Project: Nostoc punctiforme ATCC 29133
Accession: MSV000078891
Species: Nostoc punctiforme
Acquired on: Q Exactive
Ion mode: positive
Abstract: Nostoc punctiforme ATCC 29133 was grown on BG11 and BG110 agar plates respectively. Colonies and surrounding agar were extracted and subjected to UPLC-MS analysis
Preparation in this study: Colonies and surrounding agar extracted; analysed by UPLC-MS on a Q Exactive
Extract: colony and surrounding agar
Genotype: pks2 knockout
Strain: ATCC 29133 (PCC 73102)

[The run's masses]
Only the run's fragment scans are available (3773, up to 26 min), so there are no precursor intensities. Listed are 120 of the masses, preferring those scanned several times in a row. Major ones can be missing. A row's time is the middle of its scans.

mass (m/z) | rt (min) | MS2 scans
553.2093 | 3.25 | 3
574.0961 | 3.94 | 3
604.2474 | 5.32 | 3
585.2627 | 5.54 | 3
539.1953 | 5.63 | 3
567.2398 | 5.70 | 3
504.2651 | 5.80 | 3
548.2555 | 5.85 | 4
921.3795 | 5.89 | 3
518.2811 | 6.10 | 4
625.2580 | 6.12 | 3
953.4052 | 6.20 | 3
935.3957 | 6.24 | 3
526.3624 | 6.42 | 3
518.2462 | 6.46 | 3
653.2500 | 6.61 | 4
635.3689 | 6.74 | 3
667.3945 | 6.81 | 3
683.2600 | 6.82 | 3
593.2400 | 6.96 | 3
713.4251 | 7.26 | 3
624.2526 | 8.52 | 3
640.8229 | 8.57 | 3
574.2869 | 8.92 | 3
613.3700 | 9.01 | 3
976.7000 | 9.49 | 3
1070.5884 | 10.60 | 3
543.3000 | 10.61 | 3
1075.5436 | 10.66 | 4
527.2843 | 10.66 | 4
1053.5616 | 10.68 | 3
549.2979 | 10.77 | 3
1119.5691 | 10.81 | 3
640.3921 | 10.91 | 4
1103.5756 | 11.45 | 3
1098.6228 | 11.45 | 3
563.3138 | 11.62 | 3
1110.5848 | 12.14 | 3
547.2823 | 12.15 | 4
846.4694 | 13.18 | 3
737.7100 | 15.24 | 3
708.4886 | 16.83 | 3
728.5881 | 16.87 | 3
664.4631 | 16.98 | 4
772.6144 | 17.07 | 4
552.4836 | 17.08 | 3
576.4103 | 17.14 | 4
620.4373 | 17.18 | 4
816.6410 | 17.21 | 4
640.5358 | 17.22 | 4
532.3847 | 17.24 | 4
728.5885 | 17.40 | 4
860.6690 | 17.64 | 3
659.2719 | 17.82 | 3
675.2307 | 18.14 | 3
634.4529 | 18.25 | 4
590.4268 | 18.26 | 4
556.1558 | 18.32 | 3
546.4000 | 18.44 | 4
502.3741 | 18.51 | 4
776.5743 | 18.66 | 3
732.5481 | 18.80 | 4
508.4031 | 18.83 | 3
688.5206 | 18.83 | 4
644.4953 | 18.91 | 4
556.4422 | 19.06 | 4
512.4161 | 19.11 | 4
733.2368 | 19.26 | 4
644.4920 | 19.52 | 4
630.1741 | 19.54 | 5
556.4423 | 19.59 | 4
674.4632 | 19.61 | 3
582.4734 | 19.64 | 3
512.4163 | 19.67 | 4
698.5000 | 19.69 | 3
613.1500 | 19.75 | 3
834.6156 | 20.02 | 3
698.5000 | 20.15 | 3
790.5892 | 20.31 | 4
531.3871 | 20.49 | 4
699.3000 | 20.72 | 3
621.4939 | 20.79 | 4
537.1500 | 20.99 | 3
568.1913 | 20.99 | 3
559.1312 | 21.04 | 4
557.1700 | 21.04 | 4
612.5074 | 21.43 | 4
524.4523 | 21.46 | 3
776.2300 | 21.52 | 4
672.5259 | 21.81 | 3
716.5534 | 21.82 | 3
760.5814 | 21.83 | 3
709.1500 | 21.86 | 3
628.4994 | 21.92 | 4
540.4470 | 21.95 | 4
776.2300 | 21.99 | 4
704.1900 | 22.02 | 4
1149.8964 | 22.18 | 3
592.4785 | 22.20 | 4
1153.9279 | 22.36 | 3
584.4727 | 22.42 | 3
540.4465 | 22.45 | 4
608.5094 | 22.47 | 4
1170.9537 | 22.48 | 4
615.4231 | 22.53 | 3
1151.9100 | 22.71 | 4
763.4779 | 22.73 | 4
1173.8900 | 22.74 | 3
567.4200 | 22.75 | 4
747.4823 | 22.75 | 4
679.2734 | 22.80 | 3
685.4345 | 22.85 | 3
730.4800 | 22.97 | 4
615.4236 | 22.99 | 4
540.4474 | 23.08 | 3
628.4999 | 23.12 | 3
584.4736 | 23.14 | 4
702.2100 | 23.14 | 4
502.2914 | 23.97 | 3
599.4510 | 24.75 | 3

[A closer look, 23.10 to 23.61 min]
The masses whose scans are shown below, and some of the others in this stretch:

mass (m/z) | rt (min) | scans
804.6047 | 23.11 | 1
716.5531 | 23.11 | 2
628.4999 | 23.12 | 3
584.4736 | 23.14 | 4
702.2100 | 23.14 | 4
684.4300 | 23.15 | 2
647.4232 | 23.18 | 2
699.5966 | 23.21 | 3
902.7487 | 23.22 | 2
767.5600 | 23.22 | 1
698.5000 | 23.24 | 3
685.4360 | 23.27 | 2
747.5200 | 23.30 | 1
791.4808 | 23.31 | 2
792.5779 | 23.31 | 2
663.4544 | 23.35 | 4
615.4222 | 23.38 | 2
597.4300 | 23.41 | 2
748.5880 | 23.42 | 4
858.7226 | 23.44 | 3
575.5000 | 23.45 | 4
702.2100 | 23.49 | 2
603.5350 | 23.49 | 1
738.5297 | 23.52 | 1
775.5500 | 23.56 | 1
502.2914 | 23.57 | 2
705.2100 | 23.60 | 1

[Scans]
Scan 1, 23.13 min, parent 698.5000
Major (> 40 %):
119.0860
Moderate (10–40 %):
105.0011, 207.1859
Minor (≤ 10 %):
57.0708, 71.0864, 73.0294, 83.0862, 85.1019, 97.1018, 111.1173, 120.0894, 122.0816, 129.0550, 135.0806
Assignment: By mass alone: 122.0816 C4H12NO3+, 119.0860 C9H11+, 85.1019 C6H13+, 71.0864 C5H11+, 57.0708 C4H9+.

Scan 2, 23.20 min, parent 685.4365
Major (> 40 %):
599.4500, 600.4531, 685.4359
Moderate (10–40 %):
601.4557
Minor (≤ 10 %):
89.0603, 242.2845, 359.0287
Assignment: Ion formula probably C42H63NaO4P+. This ion alone may not settle the call.

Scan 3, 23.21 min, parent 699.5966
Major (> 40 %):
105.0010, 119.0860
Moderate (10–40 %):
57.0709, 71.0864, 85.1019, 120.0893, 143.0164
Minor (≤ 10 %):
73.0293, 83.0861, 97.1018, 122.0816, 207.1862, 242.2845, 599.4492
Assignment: Ion formula probably C42H83O5S+.
Peak assignments: 57.0709 C4H9+; 71.0864 C5H11+; 73.0293 C3H5O2+; 83.0861 C6H11+; 85.1019 C6H13+; 97.1018 C7H13+; 105.0010 C3H5O2S+; 119.0860 C9H11+; 143.0164 C6H7O2S+

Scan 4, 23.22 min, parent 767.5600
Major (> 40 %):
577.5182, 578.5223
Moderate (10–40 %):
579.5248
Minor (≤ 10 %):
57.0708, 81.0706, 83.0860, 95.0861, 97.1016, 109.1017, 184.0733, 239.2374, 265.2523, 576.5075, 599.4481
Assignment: By mass alone: 109.1017 C8H13+, 95.0861 C7H11+, 83.0860 C6H11+, 81.0706 C6H9+.

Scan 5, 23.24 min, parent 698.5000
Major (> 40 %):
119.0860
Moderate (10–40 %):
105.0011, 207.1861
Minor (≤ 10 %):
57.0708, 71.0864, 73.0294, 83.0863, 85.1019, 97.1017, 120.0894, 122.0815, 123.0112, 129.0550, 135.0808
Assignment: By mass alone: 122.0815 C4H12NO3+, 119.0860 C9H11+, 85.1019 C6H13+, 71.0864 C5H11+, 57.0708 C4H9+.

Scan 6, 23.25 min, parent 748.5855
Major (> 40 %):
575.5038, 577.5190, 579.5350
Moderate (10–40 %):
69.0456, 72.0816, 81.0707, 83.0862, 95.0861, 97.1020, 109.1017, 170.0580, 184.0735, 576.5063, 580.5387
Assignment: By mass alone: 109.1017 C8H13+, 97.1020 C7H13+, 95.0861 C7H11+, 83.0862 C6H11+, 81.0707 C6H9+, 72.0816 C4H10N+, 69.0456 C3H5N2+.

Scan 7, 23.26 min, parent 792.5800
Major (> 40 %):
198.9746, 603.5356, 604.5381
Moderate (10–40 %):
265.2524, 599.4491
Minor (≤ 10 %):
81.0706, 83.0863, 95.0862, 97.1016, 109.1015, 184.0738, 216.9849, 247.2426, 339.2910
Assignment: Ion formula probably C42H83NO10P+. Class: Glycerophospholipids.
Peak assignments: 81.0706 C6H9+; 83.0863 C6H11+; 95.0862 C7H11+; 109.1015 C8H13+; 265.2524 C18H33O+; 339.2910 C21H39O3+; 599.4491 C34H64O6P+; 603.5356 C39H71O4+

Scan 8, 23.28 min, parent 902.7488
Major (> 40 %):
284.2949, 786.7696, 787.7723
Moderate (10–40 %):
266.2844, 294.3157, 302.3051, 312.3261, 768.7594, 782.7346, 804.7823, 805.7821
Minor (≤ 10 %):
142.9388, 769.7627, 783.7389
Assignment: Unknown.

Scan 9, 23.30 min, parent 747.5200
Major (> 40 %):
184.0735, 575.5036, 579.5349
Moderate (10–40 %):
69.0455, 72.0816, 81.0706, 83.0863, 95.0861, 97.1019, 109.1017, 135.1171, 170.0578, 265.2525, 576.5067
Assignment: By mass alone: 135.1171 C10H15+, 109.1017 C8H13+, 97.1019 C7H13+, 95.0861 C7H11+, 83.0863 C6H11+, 81.0706 C6H9+, 72.0816 C4H10N+, 69.0455 C3H5N2+.

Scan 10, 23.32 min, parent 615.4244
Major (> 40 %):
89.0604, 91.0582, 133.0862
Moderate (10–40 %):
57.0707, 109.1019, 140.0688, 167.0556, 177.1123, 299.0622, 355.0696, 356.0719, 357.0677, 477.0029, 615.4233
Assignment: Tentatively CC(O)CCCCCCCCCCCCCCCCCCCCCC(O)CCOC1OC(CO)C(O)C(O)C1O or a related isomer (C32H64O8, [M+K]+). This ion alone may not settle the call.
Peak assignments: 57.0707 C4H9+; 109.1019 C8H13+; 167.0556 C5H11O6+; 615.4233 precursor

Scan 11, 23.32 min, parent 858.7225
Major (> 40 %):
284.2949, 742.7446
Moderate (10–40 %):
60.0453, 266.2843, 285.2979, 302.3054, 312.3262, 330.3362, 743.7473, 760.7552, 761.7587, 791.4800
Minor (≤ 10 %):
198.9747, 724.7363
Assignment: By mass alone: 60.0453 C2H6NO+.

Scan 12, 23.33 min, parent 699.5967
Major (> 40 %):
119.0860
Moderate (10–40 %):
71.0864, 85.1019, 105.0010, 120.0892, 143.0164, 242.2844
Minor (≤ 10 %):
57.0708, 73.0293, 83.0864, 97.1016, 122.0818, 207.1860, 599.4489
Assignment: Ion formula probably C42H83O5S+. A better scan would help confirm this.
Peak assignments: 57.0708 C4H9+; 71.0864 C5H11+; 73.0293 C3H5O2+; 83.0864 C6H11+; 85.1019 C6H13+; 97.1016 C7H13+; 105.0010 C3H5O2S+; 119.0860 C9H11+; 143.0164 C6H7O2S+
Chance of each structure for C42H82O5S [M+H]+: octadecyl 3-(3-octadecoxy-3-oxopropyl)sulfinylpropanoate, CCCCCCCCCCCCCCCCCCOC(=O)CCS(=O)CCC(=O)OCCCCCCCCCCCCCCCCCC 0.14; something else 0.86

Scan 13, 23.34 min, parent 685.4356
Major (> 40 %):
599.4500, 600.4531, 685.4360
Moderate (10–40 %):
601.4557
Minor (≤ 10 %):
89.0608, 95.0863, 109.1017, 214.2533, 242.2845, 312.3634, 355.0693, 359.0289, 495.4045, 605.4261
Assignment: The ion is C42H63NaO4P+. This ion alone may not settle the call.

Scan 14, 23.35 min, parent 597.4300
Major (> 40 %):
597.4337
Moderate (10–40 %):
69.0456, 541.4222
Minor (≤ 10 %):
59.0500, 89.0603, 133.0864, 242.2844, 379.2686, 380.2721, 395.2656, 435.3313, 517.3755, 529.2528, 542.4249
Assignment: By mass alone: 89.0603 C4H9O2+, 69.0456 C3H5N2+.

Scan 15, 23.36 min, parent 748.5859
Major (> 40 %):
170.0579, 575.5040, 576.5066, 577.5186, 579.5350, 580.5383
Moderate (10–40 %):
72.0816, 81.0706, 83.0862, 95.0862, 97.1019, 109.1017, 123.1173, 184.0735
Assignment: By mass alone: 123.1173 C9H15+, 109.1017 C8H13+, 97.1019 C7H13+, 95.0862 C7H11+, 83.0862 C6H11+, 81.0706 C6H9+, 72.0816 C4H10N+.

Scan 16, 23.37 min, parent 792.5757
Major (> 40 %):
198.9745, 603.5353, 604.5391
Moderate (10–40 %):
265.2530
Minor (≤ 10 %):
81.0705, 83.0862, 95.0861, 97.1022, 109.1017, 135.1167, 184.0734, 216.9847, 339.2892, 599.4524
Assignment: Ion formula probably C42H83NO10P+. Class: Glycerophospholipids.
Peak assignments: 81.0705 C6H9+; 83.0862 C6H11+; 95.0861 C7H11+; 97.1022 C7H13+; 109.1017 C8H13+; 135.1167 C10H15+; 184.0734 C5H15NO4P+; 265.2530 C18H33O+; 339.2892 C21H39O3+; 603.5353 C39H71O4+

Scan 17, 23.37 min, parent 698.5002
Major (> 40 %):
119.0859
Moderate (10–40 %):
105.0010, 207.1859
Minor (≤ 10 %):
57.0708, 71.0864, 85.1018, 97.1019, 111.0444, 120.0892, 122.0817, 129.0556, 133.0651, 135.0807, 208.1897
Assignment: By mass alone: 122.0817 C4H12NO3+, 119.0859 C9H11+, 57.0708 C4H9+.

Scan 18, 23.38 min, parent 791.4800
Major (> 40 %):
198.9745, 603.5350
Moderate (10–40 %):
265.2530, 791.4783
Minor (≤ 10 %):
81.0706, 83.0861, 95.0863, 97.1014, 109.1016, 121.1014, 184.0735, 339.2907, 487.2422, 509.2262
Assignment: By mass alone: 109.1016 C8H13+, 95.0863 C7H11+.

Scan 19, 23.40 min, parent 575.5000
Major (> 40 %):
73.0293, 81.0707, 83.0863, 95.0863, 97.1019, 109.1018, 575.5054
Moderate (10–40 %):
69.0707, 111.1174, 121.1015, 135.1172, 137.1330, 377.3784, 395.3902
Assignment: Likely formula C37H68O5 ([M+H-H2O]+, ion C37H67O4+). Class: Glycerolipids.
Peak assignments: 69.0707 C5H9+; 73.0293 C3H5O2+; 81.0707 C6H9+; 83.0863 C6H11+; 95.0863 C7H11+; 97.1019 C7H13+; 109.1018 C8H13+; 111.1174 C8H15+; 121.1015 C9H13+; 135.1172 C10H15+; 137.1330 C10H17+; 377.3784 C26H49O+; 395.3902 C26H51O2+; 575.5054 precursor

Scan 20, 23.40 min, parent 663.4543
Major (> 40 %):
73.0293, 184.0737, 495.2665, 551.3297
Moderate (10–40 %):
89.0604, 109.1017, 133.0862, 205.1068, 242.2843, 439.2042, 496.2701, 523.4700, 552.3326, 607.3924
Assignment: Losses from the precursor: C4H8 to 607.3924. By mass alone: 109.1017 C8H13+, 89.0604 C4H9O2+, 73.0293 C3H5O2+.

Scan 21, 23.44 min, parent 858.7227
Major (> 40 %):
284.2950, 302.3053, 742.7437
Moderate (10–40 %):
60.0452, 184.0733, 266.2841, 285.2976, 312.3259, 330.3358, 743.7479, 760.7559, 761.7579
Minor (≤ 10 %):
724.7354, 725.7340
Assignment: By mass alone: 60.0452 C2H6NO+.

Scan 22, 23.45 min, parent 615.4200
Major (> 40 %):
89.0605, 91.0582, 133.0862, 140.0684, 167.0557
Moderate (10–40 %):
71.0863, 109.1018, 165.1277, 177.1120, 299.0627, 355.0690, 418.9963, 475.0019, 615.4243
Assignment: By mass alone: 109.1018 C8H13+, 89.0605 C4H9O2+, 71.0863 C5H11+. Often a marker: 89.0605 (polyethylene glycol unit); isomers are possible.

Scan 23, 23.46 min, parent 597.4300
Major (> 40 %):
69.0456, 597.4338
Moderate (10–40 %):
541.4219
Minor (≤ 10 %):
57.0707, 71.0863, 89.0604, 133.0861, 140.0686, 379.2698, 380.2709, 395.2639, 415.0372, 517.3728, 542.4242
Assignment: By mass alone: 89.0604 C4H9O2+, 71.0863 C5H11+, 69.0456 C3H5N2+.

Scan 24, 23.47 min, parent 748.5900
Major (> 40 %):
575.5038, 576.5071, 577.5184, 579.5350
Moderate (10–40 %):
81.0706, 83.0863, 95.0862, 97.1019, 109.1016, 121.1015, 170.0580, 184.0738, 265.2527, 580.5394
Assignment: By mass alone: 121.1015 C9H13+, 109.1016 C8H13+, 97.1019 C7H13+, 95.0862 C7H11+, 83.0863 C6H11+, 81.0706 C6H9+.

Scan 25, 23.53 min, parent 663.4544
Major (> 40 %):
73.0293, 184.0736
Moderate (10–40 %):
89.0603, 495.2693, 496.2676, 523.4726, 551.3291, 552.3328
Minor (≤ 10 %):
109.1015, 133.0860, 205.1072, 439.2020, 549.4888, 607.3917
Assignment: By mass alone: 89.0603 C4H9O2+, 73.0293 C3H5O2+.

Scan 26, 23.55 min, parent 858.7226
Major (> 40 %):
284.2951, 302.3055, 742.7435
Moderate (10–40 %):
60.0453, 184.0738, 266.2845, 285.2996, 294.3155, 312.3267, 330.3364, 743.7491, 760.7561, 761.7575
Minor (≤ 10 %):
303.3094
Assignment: By mass alone: 60.0453 C2H6NO+.

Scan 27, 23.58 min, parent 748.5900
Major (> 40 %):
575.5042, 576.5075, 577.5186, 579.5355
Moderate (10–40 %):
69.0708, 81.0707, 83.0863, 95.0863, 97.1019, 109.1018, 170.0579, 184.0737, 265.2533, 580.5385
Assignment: By mass alone: 109.1018 C8H13+, 97.1019 C7H13+, 95.0863 C7H11+, 83.0863 C6H11+, 81.0707 C6H9+, 69.0708 C5H9+.

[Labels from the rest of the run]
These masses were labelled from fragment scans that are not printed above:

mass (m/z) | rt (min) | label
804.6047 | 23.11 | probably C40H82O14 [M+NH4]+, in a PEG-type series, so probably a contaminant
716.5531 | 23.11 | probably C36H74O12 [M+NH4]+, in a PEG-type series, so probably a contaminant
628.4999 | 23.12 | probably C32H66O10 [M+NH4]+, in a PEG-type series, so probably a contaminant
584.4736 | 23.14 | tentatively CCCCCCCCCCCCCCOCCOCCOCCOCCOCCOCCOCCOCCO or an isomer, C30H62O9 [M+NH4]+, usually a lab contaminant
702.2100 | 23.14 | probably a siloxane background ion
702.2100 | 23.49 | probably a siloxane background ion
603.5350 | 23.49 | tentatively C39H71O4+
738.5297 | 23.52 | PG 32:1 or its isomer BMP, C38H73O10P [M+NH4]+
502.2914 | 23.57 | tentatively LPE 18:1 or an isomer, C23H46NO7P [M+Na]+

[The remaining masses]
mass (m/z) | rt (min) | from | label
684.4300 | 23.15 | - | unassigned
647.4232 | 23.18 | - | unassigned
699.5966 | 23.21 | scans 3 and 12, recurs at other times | tentatively C42H83O5S+ (perhaps background, or a peak's tail)
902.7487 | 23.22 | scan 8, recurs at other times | unassigned (perhaps background, or a peak's tail)
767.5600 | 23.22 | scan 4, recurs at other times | unassigned (perhaps background, or a peak's tail)
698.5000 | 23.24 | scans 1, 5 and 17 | unassigned
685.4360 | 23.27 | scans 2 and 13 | tentatively C42H63NaO4P+
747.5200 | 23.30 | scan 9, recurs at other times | unassigned (perhaps background, or a peak's tail)
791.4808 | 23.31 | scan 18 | unassigned
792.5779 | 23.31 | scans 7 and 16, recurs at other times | tentatively C42H83NO10P+ (perhaps background, or a peak's tail)
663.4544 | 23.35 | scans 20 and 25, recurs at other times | unassigned (perhaps background, or a peak's tail)
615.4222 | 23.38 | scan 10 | tentatively CC(O)CCCCCCCCCCCCCCCCCCCCCC(O)CCOC1OC(CO)C(O)C(O)C1O or an isomer, C32H64O8 [M+K]+
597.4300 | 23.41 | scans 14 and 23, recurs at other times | unassigned (perhaps background, or a peak's tail)
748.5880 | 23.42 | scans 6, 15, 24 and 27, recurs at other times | unassigned (perhaps background, or a peak's tail)
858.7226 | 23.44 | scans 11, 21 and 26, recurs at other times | unassigned (perhaps background, or a peak's tail)
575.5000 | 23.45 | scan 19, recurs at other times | probably C37H68O5 [M+H-H2O]+ (perhaps background, or a peak's tail)
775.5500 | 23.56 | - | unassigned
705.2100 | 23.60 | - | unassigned